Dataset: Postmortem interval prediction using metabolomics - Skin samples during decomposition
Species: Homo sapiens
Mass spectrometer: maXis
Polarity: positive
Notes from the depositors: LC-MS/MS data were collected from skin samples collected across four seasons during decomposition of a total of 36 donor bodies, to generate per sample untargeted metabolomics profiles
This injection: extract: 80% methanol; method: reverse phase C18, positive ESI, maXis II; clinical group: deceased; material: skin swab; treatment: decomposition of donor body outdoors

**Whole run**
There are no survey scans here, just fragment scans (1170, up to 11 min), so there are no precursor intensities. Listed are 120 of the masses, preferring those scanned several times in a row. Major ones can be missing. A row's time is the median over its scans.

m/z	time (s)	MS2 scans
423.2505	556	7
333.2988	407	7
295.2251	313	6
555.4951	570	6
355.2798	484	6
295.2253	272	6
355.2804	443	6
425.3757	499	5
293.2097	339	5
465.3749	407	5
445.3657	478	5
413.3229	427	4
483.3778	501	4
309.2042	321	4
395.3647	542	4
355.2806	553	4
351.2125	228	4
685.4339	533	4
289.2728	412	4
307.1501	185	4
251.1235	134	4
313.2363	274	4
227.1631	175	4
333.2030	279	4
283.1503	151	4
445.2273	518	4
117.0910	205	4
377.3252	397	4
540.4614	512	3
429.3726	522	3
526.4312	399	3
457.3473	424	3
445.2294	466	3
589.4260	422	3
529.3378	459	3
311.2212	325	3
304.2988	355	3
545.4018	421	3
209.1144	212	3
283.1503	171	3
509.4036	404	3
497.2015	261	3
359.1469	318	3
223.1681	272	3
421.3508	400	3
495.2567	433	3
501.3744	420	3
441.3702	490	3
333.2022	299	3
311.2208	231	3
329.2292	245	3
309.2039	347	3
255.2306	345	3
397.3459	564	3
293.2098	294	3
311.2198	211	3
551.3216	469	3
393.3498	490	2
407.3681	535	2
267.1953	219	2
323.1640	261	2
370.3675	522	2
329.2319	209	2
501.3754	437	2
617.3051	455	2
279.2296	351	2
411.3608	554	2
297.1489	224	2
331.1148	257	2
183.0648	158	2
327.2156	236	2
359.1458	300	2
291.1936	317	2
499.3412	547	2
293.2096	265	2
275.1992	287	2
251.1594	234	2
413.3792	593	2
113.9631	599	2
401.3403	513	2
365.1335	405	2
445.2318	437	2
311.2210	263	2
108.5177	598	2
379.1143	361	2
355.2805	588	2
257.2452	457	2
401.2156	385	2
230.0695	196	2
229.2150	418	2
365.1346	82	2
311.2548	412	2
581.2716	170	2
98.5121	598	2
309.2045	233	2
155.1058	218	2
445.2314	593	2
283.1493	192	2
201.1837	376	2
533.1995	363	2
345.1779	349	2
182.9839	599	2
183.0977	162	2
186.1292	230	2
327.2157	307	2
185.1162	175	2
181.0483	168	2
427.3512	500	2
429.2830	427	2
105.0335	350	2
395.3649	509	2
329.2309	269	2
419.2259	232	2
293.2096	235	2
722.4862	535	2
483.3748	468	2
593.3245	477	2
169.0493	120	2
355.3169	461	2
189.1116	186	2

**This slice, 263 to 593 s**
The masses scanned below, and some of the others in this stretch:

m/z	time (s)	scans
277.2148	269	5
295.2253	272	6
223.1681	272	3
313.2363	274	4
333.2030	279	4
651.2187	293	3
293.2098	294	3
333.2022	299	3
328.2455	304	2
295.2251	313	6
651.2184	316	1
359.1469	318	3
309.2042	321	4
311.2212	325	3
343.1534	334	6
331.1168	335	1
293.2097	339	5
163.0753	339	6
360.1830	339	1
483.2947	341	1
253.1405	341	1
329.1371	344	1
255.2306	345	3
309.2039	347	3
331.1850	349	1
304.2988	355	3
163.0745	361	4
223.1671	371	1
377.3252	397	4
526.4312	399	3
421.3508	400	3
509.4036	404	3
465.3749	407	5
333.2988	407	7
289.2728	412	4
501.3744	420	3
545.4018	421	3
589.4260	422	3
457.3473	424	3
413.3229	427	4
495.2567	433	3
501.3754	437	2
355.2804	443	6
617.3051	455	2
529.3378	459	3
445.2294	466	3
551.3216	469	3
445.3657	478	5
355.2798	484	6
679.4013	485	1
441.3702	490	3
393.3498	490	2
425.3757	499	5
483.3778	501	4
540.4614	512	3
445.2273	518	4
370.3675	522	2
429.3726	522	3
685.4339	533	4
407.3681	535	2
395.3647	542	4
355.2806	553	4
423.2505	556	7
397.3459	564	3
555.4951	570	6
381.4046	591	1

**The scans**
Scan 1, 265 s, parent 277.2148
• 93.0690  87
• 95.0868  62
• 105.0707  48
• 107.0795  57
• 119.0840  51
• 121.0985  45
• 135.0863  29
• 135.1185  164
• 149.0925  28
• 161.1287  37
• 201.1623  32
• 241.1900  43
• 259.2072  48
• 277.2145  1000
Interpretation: The ion is C18H29O2+.
Annotated peaks: 93.0690 = C7H9+; 95.0868 = C7H11+; 105.0707 = C8H9+; 119.0840 = C9H11+; 135.1185 = C10H15+; 201.1623 = C15H21+ (loss of C3H8O2); 259.2072 = C18H27O+ (loss of H2O); 277.2145 = precursor

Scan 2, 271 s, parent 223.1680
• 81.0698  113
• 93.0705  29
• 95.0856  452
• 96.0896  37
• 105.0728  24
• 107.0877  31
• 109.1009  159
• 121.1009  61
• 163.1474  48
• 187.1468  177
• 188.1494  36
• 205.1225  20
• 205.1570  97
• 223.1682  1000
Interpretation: The ion is C14H23O2+.
Annotated peaks: 81.0698 = C6H9+; 93.0705 = C7H9+; 95.0856 = C7H11+; 109.1009 = C8H13+; 121.1009 = C9H13+; 163.1474 = C12H19+ (loss of C2H4O2); 187.1468 = C14H19+ (loss of 2 H2O); 205.1570 = C14H21O+ (loss of H2O); 223.1682 = precursor

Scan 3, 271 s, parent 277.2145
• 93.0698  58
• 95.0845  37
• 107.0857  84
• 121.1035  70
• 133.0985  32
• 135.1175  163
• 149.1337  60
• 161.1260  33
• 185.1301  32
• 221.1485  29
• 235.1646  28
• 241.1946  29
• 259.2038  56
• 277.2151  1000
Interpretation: The ion is C18H29O2+.
Annotated peaks: 93.0698 = C7H9+; 95.0845 = C7H11+; 107.0857 = C8H11+; 135.1175 = C10H15+; 149.1337 = C11H17+; 241.1946 = C18H25+ (loss of 2 H2O); 259.2038 = C18H27O+ (loss of H2O); 277.2151 = precursor

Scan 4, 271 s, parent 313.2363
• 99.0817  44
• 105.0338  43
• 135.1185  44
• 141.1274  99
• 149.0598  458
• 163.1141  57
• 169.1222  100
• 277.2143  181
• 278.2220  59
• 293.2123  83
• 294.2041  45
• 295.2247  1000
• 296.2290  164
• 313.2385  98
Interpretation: C18H33O4+; most likely C18H32O4 as [M+H]+. No structure assigned.
Annotated peaks: 99.0817 = C6H11O+; 105.0338 = C7H5O+; 135.1185 = C10H15+; 141.1274 = C9H17O+; 149.0598 = C9H9O2+; 169.1222 = C10H17O2+; 277.2143 = C18H29O2+ (loss of 2 H2O); 295.2247 = C18H31O3+ (loss of H2O); 313.2385 = precursor

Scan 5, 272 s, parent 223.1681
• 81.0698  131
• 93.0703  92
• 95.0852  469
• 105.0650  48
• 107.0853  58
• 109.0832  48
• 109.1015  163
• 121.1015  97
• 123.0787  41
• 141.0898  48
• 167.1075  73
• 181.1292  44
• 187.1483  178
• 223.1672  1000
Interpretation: The ion is C14H23O2+.
Annotated peaks: 81.0698 = C6H9+; 93.0703 = C7H9+; 95.0852 = C7H11+; 107.0853 = C8H11+; 109.1015 = C8H13+; 121.1015 = C9H13+; 123.0787 = C8H11O+; 141.0898 = C8H13O2+ (loss of C6H10); 167.1075 = C10H15O2+ (loss of C4H8); 187.1483 = C14H19+ (loss of 2 H2O); 223.1672 = precursor

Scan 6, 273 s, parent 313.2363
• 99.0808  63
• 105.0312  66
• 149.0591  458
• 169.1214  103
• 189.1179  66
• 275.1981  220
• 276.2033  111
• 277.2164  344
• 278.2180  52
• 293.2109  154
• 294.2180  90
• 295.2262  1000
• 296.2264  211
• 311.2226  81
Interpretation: C18H33O4+; most likely C18H32O4 as [M+H]+. No structure assigned.
Annotated peaks: 99.0808 = C6H11O+; 149.0591 = C9H9O2+; 169.1214 = C10H17O2+; 277.2164 = C18H29O2+ (loss of 2 H2O); 295.2262 = C18H31O3+ (loss of H2O)

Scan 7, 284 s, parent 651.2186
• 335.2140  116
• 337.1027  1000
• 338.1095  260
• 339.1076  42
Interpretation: The ion is C36H36NaO10+.

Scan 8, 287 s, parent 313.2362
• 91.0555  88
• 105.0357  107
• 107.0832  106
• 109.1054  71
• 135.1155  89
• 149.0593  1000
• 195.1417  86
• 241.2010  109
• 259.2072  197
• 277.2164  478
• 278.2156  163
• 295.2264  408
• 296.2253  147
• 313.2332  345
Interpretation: The ion is C18H33O4+.
Annotated peaks: 91.0555 = C7H7+; 135.1155 = C10H15+; 149.0593 = C9H9O2+; 259.2072 = C18H27O+ (loss of 3 H2O); 277.2164 = C18H29O2+ (loss of 2 H2O); 295.2264 = C18H31O3+ (loss of H2O)

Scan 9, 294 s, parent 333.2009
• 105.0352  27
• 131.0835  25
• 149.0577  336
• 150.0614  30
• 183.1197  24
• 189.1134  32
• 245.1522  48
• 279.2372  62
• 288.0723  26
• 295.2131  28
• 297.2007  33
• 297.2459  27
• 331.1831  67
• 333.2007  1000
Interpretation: The ion is C18H30NaO4+. Another ion of the same compound would help confirm this.
Annotated peaks: 105.0352 = C7H5O+; 149.0577 = C7H10NaO2+; 189.1134 = C9H17O4+; 333.2007 = precursor

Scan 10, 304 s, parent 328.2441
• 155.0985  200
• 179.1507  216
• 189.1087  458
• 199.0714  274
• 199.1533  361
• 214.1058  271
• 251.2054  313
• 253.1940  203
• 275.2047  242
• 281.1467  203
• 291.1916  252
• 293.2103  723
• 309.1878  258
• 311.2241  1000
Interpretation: Best ion formula, uncertain: C18H34NO4+. A better scan would help confirm this. Much of the strong signal is not assigned to this ion.

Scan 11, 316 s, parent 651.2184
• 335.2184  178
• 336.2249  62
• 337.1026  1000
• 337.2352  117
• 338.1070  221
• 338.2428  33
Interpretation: The ion is C36H36NaO10+.

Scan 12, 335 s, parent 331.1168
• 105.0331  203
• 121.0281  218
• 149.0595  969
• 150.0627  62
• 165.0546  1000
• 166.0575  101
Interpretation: C18H19O6+; most likely C18H18O6 as [M+H]+. No structure assigned.
Annotated peaks: 105.0331 = C7H5O+; 121.0281 = C7H5O2+; 149.0595 = C9H9O2+; 165.0546 = C9H9O3+
Chance of each structure for C18H18O6 [M+H]+: O=C(OCCOCCOC(=O)c1ccc(O)cc1)c1ccccc1 (in silico) 0.15; O=C(OCCOCCOC(=O)c1ccccc1O)c1ccccc1 (in silico) 0.03; not listed 0.82

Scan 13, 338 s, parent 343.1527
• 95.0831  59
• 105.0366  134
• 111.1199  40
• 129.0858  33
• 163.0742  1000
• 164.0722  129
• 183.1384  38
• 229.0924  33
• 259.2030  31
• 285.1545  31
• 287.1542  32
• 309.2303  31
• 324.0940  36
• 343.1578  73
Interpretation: Tentatively Di(propylene glycol) dibenzoate, CC(COCC(C)OC(=O)c1ccccc1)OC(=O)c1ccccc1 (C20H22O5, [M+H]+). A better scan would help confirm this.
Annotated peaks: 163.0742 = C10H11O2+; 343.1578 = precursor
Chance of each structure for C20H22O5 [M+H]+: Di(propylene glycol) dibenzoate, CC(COCC(C)OC(=O)c1ccccc1)OC(=O)c1ccccc1 0.52; 2-(2-benzoyloxypropoxy)propyl benzoate, CC(COC(=O)c1ccccc1)OCC(C)OC(=O)c1ccccc1 0.07; 3-(3-benzoyloxypropoxy)propyl benzoate, O=C(OCCCOCCCOC(=O)c1ccccc1)c1ccccc1 0.06; not listed 0.35

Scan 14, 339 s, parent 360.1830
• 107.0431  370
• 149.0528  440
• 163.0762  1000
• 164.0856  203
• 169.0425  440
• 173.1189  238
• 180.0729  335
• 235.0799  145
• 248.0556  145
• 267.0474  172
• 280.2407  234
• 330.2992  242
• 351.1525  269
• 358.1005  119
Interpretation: The ion is C20H26NO5+. A better scan would help confirm this. Much of the strong signal is not assigned to this ion.

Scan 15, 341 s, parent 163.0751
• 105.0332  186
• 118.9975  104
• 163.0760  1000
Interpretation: C10H11O2+; most likely C10H10O2 as [M+H]+. No structure assigned. A better scan would help confirm this.
Annotated peaks: 105.0332 = C7H5O+ (loss of C3H6O); 163.0760 = precursor
Chance of each structure for C10H10O2 [M+H]+: Benzoylacetone, CC(=O)CC(=O)c1ccccc1 0.28; Allyl benzoate, C=CCOC(=O)c1ccccc1 0.09; 1-(7-methoxycyclohepta-1,3,4,6-tetraen-1-yl)ethanone, COC1=CC=C=CC=C1C(C)=O 0.05; not listed 0.58

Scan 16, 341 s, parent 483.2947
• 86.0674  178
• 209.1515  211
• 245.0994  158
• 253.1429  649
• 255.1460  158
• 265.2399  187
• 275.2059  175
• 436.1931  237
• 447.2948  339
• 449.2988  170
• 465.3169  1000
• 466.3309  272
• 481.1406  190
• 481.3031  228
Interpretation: Best ion formula, uncertain: C24H44NaO8+. A better scan would help confirm this. Much of the strong signal is not assigned to this ion.

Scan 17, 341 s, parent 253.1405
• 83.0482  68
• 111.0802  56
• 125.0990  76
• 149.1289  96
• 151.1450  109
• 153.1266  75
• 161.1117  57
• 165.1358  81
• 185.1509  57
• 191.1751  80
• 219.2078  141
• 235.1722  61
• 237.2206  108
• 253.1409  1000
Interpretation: Best ion formula, uncertain: C14H21O4+. A better scan would help confirm this.

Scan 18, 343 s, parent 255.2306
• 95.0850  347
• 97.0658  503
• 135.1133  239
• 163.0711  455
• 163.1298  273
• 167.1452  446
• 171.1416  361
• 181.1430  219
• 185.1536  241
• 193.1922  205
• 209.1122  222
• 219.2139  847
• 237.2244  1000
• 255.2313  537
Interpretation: The ion is C16H31O2+. Much of the strong signal is not assigned to this ion.

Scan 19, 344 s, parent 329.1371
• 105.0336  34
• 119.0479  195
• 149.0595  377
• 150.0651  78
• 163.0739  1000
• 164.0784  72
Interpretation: Tentatively 2-(2-benzoyloxyethoxy)ethyl 4-methylbenzoate, Cc1ccc(C(=O)OCCOCCOC(=O)c2ccccc2)cc1 (C19H20O5, [M+H]+).
Annotated peaks: 119.0479 = C8H7O+; 149.0595 = C9H9O2+; 163.0739 = C10H11O2+
Chance of each structure for C19H20O5 [M+H]+: 2-(2-benzoyloxyethoxy)ethyl 4-methylbenzoate, Cc1ccc(C(=O)OCCOCCOC(=O)c2ccccc2)cc1 0.61; not listed 0.39

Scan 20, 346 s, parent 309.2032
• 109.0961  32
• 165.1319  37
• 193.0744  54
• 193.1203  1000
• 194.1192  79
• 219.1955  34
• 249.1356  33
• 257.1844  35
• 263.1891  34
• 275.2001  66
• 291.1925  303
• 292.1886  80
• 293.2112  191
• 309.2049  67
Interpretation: Best ion formula, uncertain: C18H29O4+. A better scan would help confirm this.
Annotated peaks: 193.1203 = C12H17O2+; 291.1925 = C18H27O3+ (loss of H2O); 309.2049 = precursor

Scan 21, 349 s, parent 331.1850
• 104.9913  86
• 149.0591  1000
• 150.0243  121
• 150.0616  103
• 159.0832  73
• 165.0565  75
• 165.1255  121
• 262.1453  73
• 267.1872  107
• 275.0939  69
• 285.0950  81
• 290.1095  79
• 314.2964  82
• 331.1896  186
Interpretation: Tentatively 2-(2-heptoxyethoxy)ethyl benzoate, CCCCCCCOCCOCCOC(=O)c1ccccc1 (C18H28O4, [M+Na]+). A better scan would help confirm this.
Annotated peaks: 165.0565 = C9H9O3+; 165.1255 = C9H18NaO+; 331.1896 = precursor
Chance of each structure for C18H28O4 [M+Na]+: 2-(2-heptoxyethoxy)ethyl benzoate, CCCCCCCOCCOCCOC(=O)c1ccccc1 0.52; not listed 0.48

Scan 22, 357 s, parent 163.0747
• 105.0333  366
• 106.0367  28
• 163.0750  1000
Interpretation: The ion is C10H11O2+.
Annotated peaks: 105.0333 = C7H5O+ (loss of C3H6O); 163.0750 = precursor
Chance of each structure: Allyl benzoate, C=CCOC(=O)c1ccccc1 as [M+H]+ 0.38; Benzoylacetone, CC(=O)CC(=O)c1ccccc1 as [M+H]+ 0.11; 3-hydroxypropyl benzoate, O=C(OCCCO)c1ccccc1 as [M+H-H2O]+ 0.06; not listed 0.45

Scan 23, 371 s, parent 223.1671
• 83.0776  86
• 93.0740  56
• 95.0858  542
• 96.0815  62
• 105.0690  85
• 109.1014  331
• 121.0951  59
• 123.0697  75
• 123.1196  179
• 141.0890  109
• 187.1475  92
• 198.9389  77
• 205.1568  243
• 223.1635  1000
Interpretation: Losses from the precursor: H2O to 205.1568, 2 H2O to 187.1475. No formula scored well. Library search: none.

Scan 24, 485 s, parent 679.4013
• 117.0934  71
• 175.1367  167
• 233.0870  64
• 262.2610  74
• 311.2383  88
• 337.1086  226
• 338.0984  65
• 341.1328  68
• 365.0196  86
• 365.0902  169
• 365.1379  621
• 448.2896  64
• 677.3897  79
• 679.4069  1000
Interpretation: Level 4: C40H48F2N8 | [M+H]+.
Annotated peaks: 175.1367 = C7H16FN4+; 233.0870 = C13H11F2N2+; 311.2383 = C15H28FN6+; 365.0902 = C24H11F2N2+; 448.2896 = C27H35FN5+; 679.4069 = precursor

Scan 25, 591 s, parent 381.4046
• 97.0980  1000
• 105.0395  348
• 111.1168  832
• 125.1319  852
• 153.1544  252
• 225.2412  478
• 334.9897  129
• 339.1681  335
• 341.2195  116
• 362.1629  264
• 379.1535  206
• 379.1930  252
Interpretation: By mass alone: 125.1319 C9H17+, 111.1168 C8H15+. No formula scored well. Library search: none.

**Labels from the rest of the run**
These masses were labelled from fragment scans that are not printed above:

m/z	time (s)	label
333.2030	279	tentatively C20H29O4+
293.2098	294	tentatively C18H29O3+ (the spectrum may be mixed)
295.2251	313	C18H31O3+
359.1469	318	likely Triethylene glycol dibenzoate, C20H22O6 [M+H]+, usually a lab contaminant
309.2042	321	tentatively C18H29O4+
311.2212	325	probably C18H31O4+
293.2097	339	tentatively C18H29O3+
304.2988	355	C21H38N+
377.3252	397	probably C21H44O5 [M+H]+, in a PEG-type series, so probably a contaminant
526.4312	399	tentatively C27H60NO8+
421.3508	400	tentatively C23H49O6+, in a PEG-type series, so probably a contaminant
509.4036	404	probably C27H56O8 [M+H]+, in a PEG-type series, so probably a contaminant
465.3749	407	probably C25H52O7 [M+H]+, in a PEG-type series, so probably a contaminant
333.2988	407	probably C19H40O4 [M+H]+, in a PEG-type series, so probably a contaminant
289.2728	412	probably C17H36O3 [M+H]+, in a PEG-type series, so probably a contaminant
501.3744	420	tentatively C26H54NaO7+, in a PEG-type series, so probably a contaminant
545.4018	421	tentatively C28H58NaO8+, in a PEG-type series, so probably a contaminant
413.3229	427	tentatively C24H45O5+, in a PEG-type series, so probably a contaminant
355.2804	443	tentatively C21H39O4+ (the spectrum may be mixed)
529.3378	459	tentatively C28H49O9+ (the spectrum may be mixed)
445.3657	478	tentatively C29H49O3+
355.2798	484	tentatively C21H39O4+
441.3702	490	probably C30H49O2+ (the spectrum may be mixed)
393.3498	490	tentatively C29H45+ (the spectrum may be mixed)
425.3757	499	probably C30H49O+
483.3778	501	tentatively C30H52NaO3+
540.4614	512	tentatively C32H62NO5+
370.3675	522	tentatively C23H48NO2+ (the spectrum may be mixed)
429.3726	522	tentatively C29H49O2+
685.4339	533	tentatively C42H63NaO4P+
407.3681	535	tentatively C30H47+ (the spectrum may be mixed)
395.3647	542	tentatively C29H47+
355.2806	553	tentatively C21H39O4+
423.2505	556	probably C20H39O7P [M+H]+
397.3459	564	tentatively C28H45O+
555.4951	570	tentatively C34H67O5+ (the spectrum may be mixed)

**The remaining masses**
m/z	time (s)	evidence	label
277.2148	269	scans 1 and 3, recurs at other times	C18H29O2+ (perhaps background, or a peak's tail)
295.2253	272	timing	probably [M+H-H2O]+ of the molecule that gives 313.2363 (C18H32O4)
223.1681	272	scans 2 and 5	C14H23O2+
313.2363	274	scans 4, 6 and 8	probably C18H32O4 [M+H]+
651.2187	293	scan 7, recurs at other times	C36H36NaO10+ (perhaps background, or a peak's tail)
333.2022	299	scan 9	probably C18H30NaO4+
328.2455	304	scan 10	tentatively C18H34NO4+ (the spectrum may be mixed)
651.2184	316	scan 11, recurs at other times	C36H36NaO10+ (perhaps background, or a peak's tail)
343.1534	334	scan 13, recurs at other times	tentatively Di(propylene glycol) dibenzoate, C20H22O5 [M+H]+, usually a lab contaminant (perhaps background, or a peak's tail)
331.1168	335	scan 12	probably C18H18O6 [M+H]+
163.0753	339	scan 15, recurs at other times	probably C10H10O2 [M+H]+ (perhaps background, or a peak's tail)
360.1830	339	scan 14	probably C20H26NO5+ (the spectrum may be mixed)
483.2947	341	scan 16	tentatively C24H44NaO8+ (the spectrum may be mixed)
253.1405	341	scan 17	tentatively C14H21O4+
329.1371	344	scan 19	tentatively 2-(2-benzoyloxyethoxy)ethyl 4-methylbenzoate, C19H20O5 [M+H]+, usually a lab contaminant
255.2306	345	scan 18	probably C16H31O2+ (the spectrum may be mixed)
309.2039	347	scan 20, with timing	probably [M+H]+ of the molecule that gives 331.1850 (tentatively 2-(2-heptoxyethoxy)ethyl benzoate), usually a lab contaminant
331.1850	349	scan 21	tentatively 2-(2-heptoxyethoxy)ethyl benzoate, C18H28O4 [M+Na]+, usually a lab contaminant
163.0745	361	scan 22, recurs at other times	C10H11O2+ (perhaps background, or a peak's tail)
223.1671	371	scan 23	unlabelled
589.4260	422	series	probably an ethoxylated polymer, one of a series 44.026 Da apart in neutral mass
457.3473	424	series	probably an ethoxylated polymer, one of a series 44.026 Da apart in neutral mass
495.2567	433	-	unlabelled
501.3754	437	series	probably an ethoxylated polymer, one of a series 44.026 Da apart in neutral mass
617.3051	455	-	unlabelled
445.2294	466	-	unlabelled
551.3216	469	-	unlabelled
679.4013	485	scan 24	probably C40H48F2N8 [M+H]+
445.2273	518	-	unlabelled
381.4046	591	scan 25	unlabelled

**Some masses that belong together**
- At 274 s, 2 masses probably come from one molecule, C18H32O4: 313.2363 [M+H]+ and 295.2253 [M+H-H2O]+.
- At 349 s, 2 masses probably come from one molecule, tentatively 2-(2-heptoxyethoxy)ethyl benzoate (C18H28O4), usually a lab contaminant: 331.1850 [M+Na]+ and 309.2039 [M+H]+.